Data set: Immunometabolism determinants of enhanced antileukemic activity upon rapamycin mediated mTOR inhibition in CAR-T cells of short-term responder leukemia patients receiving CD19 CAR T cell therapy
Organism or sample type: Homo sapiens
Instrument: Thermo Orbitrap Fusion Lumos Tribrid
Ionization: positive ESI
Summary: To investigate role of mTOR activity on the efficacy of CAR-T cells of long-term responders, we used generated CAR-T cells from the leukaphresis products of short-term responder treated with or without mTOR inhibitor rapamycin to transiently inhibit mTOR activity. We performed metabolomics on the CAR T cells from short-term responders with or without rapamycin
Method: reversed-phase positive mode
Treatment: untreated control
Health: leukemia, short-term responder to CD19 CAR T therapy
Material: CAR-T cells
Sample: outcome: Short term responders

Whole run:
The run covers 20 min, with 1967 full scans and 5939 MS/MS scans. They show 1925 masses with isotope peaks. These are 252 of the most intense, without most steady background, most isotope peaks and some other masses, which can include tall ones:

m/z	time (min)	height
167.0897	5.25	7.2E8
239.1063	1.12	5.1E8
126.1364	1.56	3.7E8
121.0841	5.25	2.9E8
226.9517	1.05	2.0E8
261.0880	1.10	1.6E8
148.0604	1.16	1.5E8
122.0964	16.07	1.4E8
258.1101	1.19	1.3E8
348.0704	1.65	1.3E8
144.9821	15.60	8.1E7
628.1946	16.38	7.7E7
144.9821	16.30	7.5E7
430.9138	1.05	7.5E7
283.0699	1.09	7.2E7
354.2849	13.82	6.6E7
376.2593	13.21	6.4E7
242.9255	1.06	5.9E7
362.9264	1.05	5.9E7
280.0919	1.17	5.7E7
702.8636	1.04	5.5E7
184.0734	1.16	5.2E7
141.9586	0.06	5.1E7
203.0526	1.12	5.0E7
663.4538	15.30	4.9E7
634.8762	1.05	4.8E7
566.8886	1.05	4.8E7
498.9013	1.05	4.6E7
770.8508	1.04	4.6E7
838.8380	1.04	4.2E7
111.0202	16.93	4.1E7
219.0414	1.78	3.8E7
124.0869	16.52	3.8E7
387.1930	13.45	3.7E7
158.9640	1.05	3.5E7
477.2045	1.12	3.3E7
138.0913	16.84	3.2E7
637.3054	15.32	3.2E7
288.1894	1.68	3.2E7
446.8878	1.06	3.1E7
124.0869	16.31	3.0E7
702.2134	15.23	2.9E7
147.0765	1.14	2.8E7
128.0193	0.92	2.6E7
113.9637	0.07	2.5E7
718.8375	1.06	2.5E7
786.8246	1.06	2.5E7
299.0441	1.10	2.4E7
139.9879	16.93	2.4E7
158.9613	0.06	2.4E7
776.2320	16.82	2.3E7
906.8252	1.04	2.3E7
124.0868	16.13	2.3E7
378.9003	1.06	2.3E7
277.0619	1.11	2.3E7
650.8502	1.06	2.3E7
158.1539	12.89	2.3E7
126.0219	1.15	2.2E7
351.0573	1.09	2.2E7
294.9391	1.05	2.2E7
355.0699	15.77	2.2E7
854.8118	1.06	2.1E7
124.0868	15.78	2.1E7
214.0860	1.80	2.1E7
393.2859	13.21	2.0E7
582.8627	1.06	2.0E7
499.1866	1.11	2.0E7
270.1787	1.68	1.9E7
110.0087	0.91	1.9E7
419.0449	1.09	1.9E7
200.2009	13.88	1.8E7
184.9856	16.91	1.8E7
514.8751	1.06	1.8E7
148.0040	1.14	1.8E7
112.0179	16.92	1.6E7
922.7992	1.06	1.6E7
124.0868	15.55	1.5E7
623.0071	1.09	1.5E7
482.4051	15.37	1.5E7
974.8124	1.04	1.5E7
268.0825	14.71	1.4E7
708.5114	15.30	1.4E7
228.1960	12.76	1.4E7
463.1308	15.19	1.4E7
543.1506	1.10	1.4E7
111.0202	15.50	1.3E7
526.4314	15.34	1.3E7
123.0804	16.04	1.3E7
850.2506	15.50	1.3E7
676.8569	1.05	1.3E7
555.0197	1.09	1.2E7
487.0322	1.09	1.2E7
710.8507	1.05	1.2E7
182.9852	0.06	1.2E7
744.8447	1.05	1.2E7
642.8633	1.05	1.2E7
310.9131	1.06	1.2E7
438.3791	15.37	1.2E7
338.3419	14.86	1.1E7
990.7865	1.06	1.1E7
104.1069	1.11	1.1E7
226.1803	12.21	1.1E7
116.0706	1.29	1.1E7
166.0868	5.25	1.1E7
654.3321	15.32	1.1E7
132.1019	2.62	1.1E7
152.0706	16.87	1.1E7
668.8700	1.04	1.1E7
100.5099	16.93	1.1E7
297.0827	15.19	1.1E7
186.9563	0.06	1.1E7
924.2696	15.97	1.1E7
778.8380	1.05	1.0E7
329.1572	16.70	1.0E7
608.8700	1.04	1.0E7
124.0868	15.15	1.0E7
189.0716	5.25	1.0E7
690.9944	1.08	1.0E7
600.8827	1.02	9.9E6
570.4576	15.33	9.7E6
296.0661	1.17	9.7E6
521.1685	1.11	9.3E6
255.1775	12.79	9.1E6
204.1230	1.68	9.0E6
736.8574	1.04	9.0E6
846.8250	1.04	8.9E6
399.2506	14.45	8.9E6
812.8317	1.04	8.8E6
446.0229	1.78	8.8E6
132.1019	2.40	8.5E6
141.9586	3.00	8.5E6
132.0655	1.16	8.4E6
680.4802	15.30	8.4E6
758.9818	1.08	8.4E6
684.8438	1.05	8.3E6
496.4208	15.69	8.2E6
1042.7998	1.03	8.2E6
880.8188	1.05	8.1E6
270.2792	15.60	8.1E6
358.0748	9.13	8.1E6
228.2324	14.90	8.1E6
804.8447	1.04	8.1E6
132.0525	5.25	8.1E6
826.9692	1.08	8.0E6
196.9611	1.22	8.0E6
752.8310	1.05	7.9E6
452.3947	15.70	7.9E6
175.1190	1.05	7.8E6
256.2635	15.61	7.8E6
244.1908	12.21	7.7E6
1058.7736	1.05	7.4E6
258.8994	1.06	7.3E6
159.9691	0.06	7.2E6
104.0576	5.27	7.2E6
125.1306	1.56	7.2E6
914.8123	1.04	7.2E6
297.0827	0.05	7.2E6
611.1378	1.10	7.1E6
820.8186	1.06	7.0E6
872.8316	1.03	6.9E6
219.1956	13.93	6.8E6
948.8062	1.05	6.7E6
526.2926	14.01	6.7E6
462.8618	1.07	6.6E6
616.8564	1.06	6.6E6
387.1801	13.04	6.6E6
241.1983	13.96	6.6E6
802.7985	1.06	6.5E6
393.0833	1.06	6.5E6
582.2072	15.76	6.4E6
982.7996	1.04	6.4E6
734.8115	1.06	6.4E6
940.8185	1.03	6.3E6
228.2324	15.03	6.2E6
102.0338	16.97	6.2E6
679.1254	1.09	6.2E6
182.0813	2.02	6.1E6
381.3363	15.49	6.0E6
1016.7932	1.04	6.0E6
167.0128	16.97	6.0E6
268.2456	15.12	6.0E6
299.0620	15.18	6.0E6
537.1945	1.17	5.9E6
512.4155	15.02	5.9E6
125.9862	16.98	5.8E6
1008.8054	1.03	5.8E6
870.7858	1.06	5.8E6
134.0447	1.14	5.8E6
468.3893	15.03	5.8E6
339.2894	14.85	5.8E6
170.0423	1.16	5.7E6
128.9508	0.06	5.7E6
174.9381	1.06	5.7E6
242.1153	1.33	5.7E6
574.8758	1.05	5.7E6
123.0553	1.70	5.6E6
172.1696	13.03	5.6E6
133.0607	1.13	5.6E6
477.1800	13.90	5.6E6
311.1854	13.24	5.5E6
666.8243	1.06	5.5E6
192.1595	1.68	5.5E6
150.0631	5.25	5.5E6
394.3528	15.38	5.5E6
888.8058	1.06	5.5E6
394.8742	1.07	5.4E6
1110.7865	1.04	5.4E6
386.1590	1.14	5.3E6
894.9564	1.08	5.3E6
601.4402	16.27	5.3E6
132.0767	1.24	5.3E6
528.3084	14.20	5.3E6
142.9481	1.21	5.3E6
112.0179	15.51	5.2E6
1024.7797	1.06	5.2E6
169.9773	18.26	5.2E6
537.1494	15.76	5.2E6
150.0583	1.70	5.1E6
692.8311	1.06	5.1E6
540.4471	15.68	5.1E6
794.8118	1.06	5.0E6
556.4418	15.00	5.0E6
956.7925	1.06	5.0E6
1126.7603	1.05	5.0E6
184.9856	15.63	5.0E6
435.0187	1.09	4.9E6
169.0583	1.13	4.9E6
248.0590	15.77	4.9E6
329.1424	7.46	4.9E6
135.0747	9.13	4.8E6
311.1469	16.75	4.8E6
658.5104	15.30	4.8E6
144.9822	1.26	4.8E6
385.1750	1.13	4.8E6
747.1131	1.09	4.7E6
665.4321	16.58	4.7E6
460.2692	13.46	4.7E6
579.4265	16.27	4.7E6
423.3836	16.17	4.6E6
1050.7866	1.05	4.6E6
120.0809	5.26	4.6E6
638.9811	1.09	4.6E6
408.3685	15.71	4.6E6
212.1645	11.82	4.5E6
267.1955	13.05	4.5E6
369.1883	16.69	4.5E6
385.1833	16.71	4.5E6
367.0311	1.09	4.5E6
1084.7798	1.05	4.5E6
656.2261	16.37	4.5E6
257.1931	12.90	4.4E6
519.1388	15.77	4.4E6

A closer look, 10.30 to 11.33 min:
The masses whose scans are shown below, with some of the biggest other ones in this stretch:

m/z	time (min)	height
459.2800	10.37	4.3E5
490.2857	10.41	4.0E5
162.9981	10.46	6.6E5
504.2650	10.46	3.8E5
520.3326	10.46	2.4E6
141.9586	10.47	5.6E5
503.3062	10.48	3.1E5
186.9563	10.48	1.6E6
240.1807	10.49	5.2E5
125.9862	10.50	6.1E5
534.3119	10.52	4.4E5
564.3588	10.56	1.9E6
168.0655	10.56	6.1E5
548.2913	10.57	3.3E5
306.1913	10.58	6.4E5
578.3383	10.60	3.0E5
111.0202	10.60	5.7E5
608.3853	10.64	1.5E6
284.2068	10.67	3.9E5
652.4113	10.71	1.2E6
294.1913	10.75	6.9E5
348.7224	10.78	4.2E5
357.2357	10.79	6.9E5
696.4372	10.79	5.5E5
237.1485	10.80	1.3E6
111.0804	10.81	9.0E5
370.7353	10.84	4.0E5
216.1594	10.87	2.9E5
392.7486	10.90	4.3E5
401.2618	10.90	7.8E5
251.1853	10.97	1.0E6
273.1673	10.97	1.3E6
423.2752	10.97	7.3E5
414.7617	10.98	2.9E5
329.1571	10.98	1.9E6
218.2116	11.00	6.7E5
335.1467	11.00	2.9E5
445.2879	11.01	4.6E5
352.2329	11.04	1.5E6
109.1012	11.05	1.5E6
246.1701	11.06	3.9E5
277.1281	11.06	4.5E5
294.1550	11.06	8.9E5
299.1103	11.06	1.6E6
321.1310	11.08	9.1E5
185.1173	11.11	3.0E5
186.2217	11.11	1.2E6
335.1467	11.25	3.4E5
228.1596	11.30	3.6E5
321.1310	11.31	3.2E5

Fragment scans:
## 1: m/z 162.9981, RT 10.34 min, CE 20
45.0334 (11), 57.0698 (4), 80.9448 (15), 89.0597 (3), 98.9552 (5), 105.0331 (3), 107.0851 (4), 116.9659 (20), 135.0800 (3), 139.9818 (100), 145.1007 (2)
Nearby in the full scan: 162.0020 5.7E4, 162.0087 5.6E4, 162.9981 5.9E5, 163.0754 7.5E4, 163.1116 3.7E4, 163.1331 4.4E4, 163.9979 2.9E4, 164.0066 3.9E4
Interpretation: Likely inorganic or metal-containing ion.

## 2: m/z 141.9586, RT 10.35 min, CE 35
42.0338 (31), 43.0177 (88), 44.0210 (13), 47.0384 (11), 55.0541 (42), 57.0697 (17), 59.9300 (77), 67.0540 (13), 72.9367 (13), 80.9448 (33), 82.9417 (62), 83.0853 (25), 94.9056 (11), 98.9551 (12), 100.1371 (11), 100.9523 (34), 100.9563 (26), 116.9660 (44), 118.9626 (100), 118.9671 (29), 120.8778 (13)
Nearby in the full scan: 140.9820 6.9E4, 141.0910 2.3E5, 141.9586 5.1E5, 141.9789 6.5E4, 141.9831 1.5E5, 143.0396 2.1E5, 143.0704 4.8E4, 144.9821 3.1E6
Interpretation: Likely inorganic or metal-containing ion.

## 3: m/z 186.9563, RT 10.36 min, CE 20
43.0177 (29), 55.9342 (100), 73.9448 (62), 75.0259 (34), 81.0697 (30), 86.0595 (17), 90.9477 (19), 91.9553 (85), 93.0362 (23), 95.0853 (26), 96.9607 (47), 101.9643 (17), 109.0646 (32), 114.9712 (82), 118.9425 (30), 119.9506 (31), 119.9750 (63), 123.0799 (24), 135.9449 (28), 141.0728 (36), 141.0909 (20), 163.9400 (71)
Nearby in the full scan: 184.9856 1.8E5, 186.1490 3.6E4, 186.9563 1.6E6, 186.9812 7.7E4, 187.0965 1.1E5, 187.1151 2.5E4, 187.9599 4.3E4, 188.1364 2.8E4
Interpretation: Likely inorganic or metal-containing ion.

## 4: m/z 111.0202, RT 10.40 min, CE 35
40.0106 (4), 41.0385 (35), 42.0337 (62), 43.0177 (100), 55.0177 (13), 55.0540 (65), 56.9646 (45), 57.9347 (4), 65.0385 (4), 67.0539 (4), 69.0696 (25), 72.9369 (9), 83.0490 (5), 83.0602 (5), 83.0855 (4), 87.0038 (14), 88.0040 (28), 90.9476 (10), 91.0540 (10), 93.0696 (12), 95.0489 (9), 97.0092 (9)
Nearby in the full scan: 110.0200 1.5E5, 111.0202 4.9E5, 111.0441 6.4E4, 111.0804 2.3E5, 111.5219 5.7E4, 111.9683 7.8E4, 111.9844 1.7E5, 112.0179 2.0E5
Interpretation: Fragments with one fitting formula: 55.0177 C3H3O+, 43.0177 C2H3O+. No confident formula. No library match.

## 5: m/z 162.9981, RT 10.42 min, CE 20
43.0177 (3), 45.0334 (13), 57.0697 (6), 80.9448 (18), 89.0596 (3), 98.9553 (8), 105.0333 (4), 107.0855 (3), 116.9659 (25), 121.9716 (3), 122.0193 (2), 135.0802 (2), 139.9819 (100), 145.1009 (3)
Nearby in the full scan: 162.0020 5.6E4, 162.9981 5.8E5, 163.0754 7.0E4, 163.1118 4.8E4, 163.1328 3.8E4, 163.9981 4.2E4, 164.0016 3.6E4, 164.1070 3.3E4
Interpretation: Likely inorganic or metal-containing ion.

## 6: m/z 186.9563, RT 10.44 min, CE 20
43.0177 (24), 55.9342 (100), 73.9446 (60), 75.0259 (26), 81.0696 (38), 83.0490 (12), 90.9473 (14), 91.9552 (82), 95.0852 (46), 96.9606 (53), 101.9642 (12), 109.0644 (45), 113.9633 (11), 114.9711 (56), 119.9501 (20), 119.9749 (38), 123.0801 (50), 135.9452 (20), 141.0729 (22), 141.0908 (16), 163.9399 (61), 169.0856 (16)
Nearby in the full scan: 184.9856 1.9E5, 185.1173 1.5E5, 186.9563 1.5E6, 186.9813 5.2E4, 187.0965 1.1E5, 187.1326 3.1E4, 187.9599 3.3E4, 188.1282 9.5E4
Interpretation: Likely inorganic or metal-containing ion.

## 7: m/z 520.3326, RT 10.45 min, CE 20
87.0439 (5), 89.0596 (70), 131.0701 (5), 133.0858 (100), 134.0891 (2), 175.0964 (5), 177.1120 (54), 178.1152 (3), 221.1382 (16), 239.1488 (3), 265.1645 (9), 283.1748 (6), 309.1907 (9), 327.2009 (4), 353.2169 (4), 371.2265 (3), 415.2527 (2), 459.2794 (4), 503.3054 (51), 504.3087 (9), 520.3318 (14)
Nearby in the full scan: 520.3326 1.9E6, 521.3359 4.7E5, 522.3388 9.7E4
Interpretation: C22H46O12, [M+NH4]+: undecaethylene glycol or an isomer (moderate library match). OCCOCCOCCOCCOCCOCCOCCOCCOCCOCCOCCO.
Fragment ions:
  m/z 87.0439 C4H7O2+
  m/z 89.0596 C4H9O2+
  m/z 131.0701 C6H11O3+
  m/z 133.0858 C6H13O3+
  m/z 175.0964 C8H15O4+
  m/z 177.1120 C8H17O4+
  m/z 221.1382 C10H21O5+
  m/z 503.3054 C22H47O12+ (loss of NH3)
  m/z 520.3318 C22H50NO12+ precursor

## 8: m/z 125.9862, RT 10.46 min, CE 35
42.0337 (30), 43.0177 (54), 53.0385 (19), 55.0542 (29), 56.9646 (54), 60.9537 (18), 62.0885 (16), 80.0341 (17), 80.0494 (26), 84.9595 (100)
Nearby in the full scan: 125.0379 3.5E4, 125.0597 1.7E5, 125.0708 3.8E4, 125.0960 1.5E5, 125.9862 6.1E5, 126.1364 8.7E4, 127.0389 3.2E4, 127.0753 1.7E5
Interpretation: Likely inorganic or metal-containing ion.

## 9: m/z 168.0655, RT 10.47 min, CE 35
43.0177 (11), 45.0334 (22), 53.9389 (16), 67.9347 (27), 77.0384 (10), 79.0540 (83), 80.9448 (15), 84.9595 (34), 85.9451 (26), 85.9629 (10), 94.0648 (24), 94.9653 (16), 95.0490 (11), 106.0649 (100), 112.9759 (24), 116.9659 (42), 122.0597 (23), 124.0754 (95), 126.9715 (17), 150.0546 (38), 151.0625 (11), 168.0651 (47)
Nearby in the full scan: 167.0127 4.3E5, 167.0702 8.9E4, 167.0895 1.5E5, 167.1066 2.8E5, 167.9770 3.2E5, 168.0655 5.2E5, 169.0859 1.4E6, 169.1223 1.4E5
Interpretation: Ion formula C8H10NO3+; adduct and structure open.
Fragment ions:
  m/z 43.0177 C2H3O+
  m/z 45.0334 C2H5O+
  m/z 77.0384 C6H5+ (loss of C2H5NO3)
  m/z 79.0540 C6H7+ (loss of C2H3NO3)
  m/z 94.0648 C6H8N+ (loss of C2H2O3)
  m/z 95.0490 C6H7O+ (loss of C2H3NO2)
  m/z 106.0649 C7H8N+ (loss of CH2O3)
  m/z 122.0597 C7H8NO+ (loss of CH2O2)
  m/z 124.0754 C7H10NO+ (loss of CO2)
  m/z 150.0546 C8H8NO2+ (loss of H2O)
  m/z 151.0625 C8H9NO2+•
  m/z 168.0651 C8H10NO3+ precursor

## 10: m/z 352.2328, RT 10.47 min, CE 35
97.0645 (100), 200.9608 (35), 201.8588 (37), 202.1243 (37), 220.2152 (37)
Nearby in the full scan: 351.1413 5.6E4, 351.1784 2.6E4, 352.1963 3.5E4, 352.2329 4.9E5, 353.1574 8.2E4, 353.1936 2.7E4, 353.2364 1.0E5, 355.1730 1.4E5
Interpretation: Ion formula C16H34NO7+; adduct and structure open. A better scan would help confirm this. Much of the strong signal is not assigned to this ion.

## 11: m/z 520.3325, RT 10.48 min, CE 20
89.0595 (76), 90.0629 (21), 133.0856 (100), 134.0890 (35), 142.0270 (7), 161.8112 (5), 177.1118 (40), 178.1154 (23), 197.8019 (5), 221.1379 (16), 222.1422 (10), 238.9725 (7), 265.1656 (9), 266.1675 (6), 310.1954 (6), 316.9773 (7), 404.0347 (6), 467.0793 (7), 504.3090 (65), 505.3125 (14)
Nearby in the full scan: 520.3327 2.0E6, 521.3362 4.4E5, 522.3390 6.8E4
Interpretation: [M+NH4]+ of C22H46O12, probably undecaethylene glycol, OCCOCCOCCOCCOCCOCCOCCOCCOCCOCCOCCO. Class: Organooxygen compounds. A better scan would help confirm this.
Chance of each structure for C22H46O12 [M+NH4]+:
  undecaethylene glycol, OCCOCCOCCOCCOCCOCCOCCOCCOCCOCCOCCO, p=80%
  not listed, p=20%
Fragment ions:
  m/z 89.0595 C4H9O2+ (piece *CCOCCO)
  m/z 133.0856 C6H13O3+ (piece *CCOCCOCCO)
  m/z 177.1118 C8H17O4+ (piece *CCOCCOCCOCCO)
  m/z 221.1379 C10H21O5+ (piece *CCOCCOCCOCCOCCO)

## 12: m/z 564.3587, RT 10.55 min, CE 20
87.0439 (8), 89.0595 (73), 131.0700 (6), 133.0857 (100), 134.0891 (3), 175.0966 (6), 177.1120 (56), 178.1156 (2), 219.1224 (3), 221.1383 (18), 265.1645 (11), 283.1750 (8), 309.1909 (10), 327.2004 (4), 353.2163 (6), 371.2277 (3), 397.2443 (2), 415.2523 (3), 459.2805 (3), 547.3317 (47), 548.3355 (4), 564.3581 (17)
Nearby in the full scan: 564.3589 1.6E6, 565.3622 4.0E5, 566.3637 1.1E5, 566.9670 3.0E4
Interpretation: Level 3: C24H50O13 | [M+NH4]+ | dodecaethylene glycol or isomer | OCCOCCOCCOCCOCCOCCOCCOCCOCCOCCOCCOCCO. Class: Organic oxygen compounds / Organooxygen compounds.
Fragment ions:
  m/z 87.0439 C4H7O2+
  m/z 89.0595 C4H9O2+
  m/z 131.0700 C6H11O3+
  m/z 133.0857 C6H13O3+
  m/z 175.0966 C8H15O4+
  m/z 177.1120 C8H17O4+
  m/z 221.1383 C10H21O5+
  m/z 265.1645 C12H25O6+
  m/z 309.1909 C14H29O7+
  m/z 547.3317 C24H51O13+ (loss of NH3)
  m/z 564.3581 C24H54NO13+ precursor

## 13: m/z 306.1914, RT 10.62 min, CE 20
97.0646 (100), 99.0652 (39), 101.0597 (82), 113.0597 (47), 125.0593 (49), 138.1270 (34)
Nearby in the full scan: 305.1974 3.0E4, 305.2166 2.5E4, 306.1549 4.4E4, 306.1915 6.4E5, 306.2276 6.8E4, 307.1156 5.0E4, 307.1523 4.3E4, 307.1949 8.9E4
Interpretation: Tentative composition C14H28NO6+.
Fragment ions:
  m/z 97.0646 C6H9O+
  m/z 101.0597 C5H9O2+
  m/z 113.0597 C6H9O2+
  m/z 125.0593 C7H9O2+
  m/z 138.1270 C9H16N+

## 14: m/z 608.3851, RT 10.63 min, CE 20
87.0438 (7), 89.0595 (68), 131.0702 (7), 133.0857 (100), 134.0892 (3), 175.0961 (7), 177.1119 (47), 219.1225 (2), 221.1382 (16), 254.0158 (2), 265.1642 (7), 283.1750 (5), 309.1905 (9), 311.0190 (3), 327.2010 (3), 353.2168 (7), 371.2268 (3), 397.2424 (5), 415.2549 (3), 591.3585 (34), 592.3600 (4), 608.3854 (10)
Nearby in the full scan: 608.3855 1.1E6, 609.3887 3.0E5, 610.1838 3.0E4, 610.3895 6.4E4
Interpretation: [M+NH4]+ of C26H54O14. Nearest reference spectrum HO-PEG13-OH, OCCOCCOCCOCCOCCOCCOCCOCCOCCOCCOCCOCCOCCO; the fit is partial, so an isomer is as likely.
Fragment ions:
  m/z 87.0438 C4H7O2+
  m/z 89.0595 C4H9O2+
  m/z 133.0857 C6H13O3+
  m/z 177.1119 C8H17O4+
  m/z 219.1225 C10H19O5+
  m/z 221.1382 C10H21O5+
  m/z 265.1642 C12H25O6+
  m/z 309.1905 C14H29O7+
  m/z 608.3854 C26H58NO14+ precursor

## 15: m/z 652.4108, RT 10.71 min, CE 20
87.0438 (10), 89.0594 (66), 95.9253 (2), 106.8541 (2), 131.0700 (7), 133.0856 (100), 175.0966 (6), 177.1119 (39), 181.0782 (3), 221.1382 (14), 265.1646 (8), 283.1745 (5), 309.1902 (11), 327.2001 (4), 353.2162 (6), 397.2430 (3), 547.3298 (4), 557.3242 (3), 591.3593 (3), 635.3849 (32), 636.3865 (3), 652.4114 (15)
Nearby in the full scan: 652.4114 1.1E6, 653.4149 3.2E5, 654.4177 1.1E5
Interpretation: Formula C28H58O15, ion [M+NH4]+. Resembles HO-PEG14-OH (OCCOCCOCCOCCOCCOCCOCCOCCOCCOCCOCCOCCOCCOCCO) but not peak for peak; possibly an isomer.
Fragment ions:
  m/z 87.0438 C4H7O2+
  m/z 89.0594 C4H9O2+
  m/z 131.0700 C6H11O3+
  m/z 133.0856 C6H13O3+
  m/z 175.0966 C8H15O4+
  m/z 177.1119 C8H17O4+
  m/z 221.1382 C10H21O5+
  m/z 353.2162 C16H33O8+
  m/z 635.3849 C28H59O15+ (loss of NH3)
  m/z 652.4114 C28H62NO15+ precursor

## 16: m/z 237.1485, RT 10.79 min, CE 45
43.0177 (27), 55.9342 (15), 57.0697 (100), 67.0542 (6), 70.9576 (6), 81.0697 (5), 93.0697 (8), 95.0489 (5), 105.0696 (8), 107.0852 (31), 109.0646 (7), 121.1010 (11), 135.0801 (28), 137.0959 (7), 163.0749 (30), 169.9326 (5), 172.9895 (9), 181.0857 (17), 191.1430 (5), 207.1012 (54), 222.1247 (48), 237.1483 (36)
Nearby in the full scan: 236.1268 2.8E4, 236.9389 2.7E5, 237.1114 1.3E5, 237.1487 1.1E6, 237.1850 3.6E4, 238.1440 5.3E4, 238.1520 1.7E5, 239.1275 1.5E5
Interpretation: Ion formula C14H21O3+; adduct and structure open.
Fragment ions:
  m/z 43.0177 C2H3O+
  m/z 57.0697 C4H9+
  m/z 67.0542 C5H7+
  m/z 81.0697 C6H9+
  m/z 93.0697 C7H9+
  m/z 95.0489 C6H7O+
  m/z 105.0696 C8H9+
  m/z 107.0852 C8H11+
  m/z 109.0646 C7H9O+
  m/z 121.1010 C9H13+
  m/z 135.0801 C9H11O+
  m/z 137.0959 C9H13O+
  m/z 163.0749 C10H11O2+ (loss of C4H10O)
  m/z 181.0857 C10H13O3+ (loss of C4H8)
  m/z 191.1430 C13H19O+ (loss of CH2O2)
  m/z 207.1012 C12H15O3+ (loss of C2H6)
  m/z 222.1247 C13H18O3+•
  m/z 237.1483 C14H21O3+ precursor

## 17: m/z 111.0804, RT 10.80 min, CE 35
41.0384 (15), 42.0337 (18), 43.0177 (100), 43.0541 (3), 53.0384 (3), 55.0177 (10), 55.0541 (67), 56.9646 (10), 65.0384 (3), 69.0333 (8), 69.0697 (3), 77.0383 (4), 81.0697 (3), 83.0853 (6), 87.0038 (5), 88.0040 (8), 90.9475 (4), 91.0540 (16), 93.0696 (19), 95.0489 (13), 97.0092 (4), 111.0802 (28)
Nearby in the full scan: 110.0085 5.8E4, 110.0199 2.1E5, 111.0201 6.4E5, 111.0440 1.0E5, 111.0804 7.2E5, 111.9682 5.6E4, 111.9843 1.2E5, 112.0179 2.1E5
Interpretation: C7H11O+; most likely C7H10O as [M+H]+. No structure assigned.
Fragment ions:
  m/z 41.0384 C3H5+ (loss of C4H6O)
  m/z 43.0177 C2H3O+ (loss of C5H8)
  m/z 55.0177 C3H3O+ (loss of C4H8)
  m/z 55.0541 C4H7+ (loss of C3H4O)
  m/z 69.0333 C4H5O+ (loss of C3H6)
  m/z 77.0383 C6H5+
  m/z 83.0853 C6H11+ (loss of CO)
  m/z 93.0696 C7H9+ (loss of H2O)
  m/z 95.0489 C6H7O+ (loss of CH4)
  m/z 111.0802 C7H11O+ precursor

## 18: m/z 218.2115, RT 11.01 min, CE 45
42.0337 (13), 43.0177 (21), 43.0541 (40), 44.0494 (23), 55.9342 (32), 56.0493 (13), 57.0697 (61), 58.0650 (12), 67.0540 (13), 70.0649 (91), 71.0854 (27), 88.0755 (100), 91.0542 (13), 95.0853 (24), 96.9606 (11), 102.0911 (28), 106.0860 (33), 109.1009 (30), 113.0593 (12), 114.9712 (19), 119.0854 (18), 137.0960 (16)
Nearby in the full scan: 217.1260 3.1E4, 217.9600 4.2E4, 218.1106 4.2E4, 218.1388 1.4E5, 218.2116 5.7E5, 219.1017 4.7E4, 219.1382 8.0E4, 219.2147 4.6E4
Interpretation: Ion formula C12H28NO2+; adduct and structure open.
Fragment ions:
  m/z 43.0177 C2H3O+
  m/z 43.0541 C3H7+
  m/z 57.0697 C4H9+
  m/z 67.0540 C5H7+
  m/z 71.0854 C5H11+
  m/z 95.0853 C7H11+
  m/z 109.1009 C8H13+

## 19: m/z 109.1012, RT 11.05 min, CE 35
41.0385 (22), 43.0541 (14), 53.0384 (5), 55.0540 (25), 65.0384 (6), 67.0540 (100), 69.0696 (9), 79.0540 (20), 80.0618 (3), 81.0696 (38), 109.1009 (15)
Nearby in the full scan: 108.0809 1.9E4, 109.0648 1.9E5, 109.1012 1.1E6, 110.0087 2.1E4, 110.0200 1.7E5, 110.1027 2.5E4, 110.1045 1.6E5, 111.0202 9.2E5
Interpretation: Ion formula C8H13+; adduct and structure open.
Fragment ions:
  m/z 41.0385 C3H5+ (loss of C5H8)
  m/z 43.0541 C3H7+ (loss of C5H6)
  m/z 53.0384 C4H5+ (loss of C4H8)
  m/z 55.0540 C4H7+ (loss of C4H6)
  m/z 65.0384 C5H5+ (loss of C3H8)
  m/z 67.0540 C5H7+ (loss of C3H6)
  m/z 69.0696 C5H9+ (loss of C3H4)
  m/z 79.0540 C6H7+ (loss of C2H6)
  m/z 81.0696 C6H9+ (loss of C2H4)
  m/z 109.1009 C8H13+ precursor

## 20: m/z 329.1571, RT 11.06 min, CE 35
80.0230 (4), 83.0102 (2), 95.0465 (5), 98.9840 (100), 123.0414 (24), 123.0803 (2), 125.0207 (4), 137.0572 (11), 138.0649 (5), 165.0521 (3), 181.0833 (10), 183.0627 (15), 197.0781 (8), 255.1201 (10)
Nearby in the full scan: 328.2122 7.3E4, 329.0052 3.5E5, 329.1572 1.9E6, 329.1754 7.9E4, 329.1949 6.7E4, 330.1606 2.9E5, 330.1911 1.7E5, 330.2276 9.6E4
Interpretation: Formula candidates: C14H26NaO7+ 0.56. If right, neutral C14H26O7, [M+Na]+. Assuming C14H26NaO7+: assigned product ions: 255.1201 C11H20NaO5+, 197.0781 C8H14NaO4+, 183.0627 C7H12NaO4+, 181.0833 C8H14NaO3+, 137.0572 C6H10NaO2+, 123.0414 C5H8NaO2+, 95.0465 C4H8NaO+. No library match.

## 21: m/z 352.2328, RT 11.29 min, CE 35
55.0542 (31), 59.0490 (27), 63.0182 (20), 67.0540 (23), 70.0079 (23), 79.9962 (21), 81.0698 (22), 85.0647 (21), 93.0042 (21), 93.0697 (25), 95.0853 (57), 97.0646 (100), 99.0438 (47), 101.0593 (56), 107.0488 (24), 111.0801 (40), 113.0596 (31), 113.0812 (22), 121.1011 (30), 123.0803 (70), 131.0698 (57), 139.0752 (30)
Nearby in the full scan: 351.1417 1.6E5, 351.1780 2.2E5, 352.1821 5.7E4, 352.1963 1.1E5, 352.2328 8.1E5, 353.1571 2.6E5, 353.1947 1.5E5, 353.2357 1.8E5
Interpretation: C16H34NO7+; most likely C16H30O7 as [M+NH4]+. No structure assigned. Class: Organooxygen compounds.
Fragment ions:
  m/z 55.0542 C4H7+
  m/z 59.0490 C3H7O+
  m/z 67.0540 C5H7+
  m/z 81.0698 C6H9+
  m/z 85.0647 C5H9O+
  m/z 93.0697 C7H9+
  m/z 95.0853 C7H11+
  m/z 97.0646 C6H9O+
  m/z 99.0438 C5H7O2+
  m/z 101.0593 C5H9O2+
  m/z 107.0488 C7H7O+
  m/z 111.0801 C7H11O+
  m/z 113.0596 C6H9O2+
  m/z 121.1011 C9H13+
  m/z 123.0803 C8H11O+
  m/z 131.0698 C6H11O3+
  m/z 139.0752 C8H11O2+

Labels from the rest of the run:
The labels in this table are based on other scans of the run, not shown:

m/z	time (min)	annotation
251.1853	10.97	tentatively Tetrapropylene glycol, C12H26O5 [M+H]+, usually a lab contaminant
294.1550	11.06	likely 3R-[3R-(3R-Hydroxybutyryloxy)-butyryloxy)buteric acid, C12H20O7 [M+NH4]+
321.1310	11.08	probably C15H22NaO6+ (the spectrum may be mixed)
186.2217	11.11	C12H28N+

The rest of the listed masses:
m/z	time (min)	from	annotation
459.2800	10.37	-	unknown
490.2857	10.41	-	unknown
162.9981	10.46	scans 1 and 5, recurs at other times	probably an inorganic or metal-containing ion (perhaps background, or a peak's tail)
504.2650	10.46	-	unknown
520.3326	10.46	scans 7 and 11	likely undecaethylene glycol, C22H46O12 [M+NH4]+, usually a lab contaminant
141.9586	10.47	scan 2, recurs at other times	probably an inorganic or metal-containing ion (perhaps background, or a peak's tail)
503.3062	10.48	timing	probably [M+H]+ of the molecule that gives 520.3326 (likely undecaethylene glycol), usually a lab contaminant
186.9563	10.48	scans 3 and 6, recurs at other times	probably an inorganic or metal-containing ion (perhaps background, or a peak's tail)
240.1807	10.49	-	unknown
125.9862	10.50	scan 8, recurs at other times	probably an inorganic or metal-containing ion (perhaps background, or a peak's tail)
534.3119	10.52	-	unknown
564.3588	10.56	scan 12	tentatively dodecaethylene glycol or an isomer, C24H50O13 [M+NH4]+, usually a lab contaminant
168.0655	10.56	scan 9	C8H10NO3+
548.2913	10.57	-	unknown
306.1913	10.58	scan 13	tentatively C14H28NO6+
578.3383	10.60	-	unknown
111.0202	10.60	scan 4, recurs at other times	unknown (perhaps background, or a peak's tail)
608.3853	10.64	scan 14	tentatively HO-PEG13-OH or an isomer, C26H54O14 [M+NH4]+, usually a lab contaminant
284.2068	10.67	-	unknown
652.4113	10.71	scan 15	tentatively HO-PEG14-OH or an isomer, C28H58O15 [M+NH4]+, usually a lab contaminant
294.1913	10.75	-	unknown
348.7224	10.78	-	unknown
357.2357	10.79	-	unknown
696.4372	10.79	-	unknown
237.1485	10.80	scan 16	C14H21O3+
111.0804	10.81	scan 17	probably C7H10O [M+H]+
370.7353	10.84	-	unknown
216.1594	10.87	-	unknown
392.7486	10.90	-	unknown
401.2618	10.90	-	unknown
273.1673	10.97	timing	probably [M+Na]+ of the molecule that gives 251.1853 (tentatively Tetrapropylene glycol), usually a lab contaminant
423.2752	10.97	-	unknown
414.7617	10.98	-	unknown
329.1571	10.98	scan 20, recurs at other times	unknown (perhaps background, or a peak's tail)
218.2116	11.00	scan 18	C12H28NO2+
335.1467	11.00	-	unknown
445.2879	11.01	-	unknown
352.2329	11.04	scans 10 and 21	probably C16H30O7 [M+NH4]+
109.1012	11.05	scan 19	C8H13+
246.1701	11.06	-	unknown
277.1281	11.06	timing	probably [M+H]+ of the molecule that gives 294.1550 (C12H20O7)
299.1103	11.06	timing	probably [M+Na]+ of the molecule that gives 294.1550 (C12H20O7)
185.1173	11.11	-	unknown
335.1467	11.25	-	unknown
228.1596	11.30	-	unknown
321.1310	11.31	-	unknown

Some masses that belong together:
- At 10.46 min, 2 masses probably come from one molecule, likely undecaethylene glycol (C22H46O12), usually a lab contaminant: 520.3326 [M+NH4]+ and 503.3062 [M+H]+.
- At 10.97 min, 2 masses probably come from one molecule, tentatively Tetrapropylene glycol (C12H26O5), usually a lab contaminant: 251.1853 [M+H]+ and 273.1673 [M+Na]+.
- At 11.06 min, 3 masses probably come from one molecule, likely 3R-[3R-(3R-Hydroxybutyryloxy)-butyryloxy)buteric acid (C12H20O7): 294.1550 [M+NH4]+, 277.1281 [M+H]+ and 299.1103 [M+Na]+.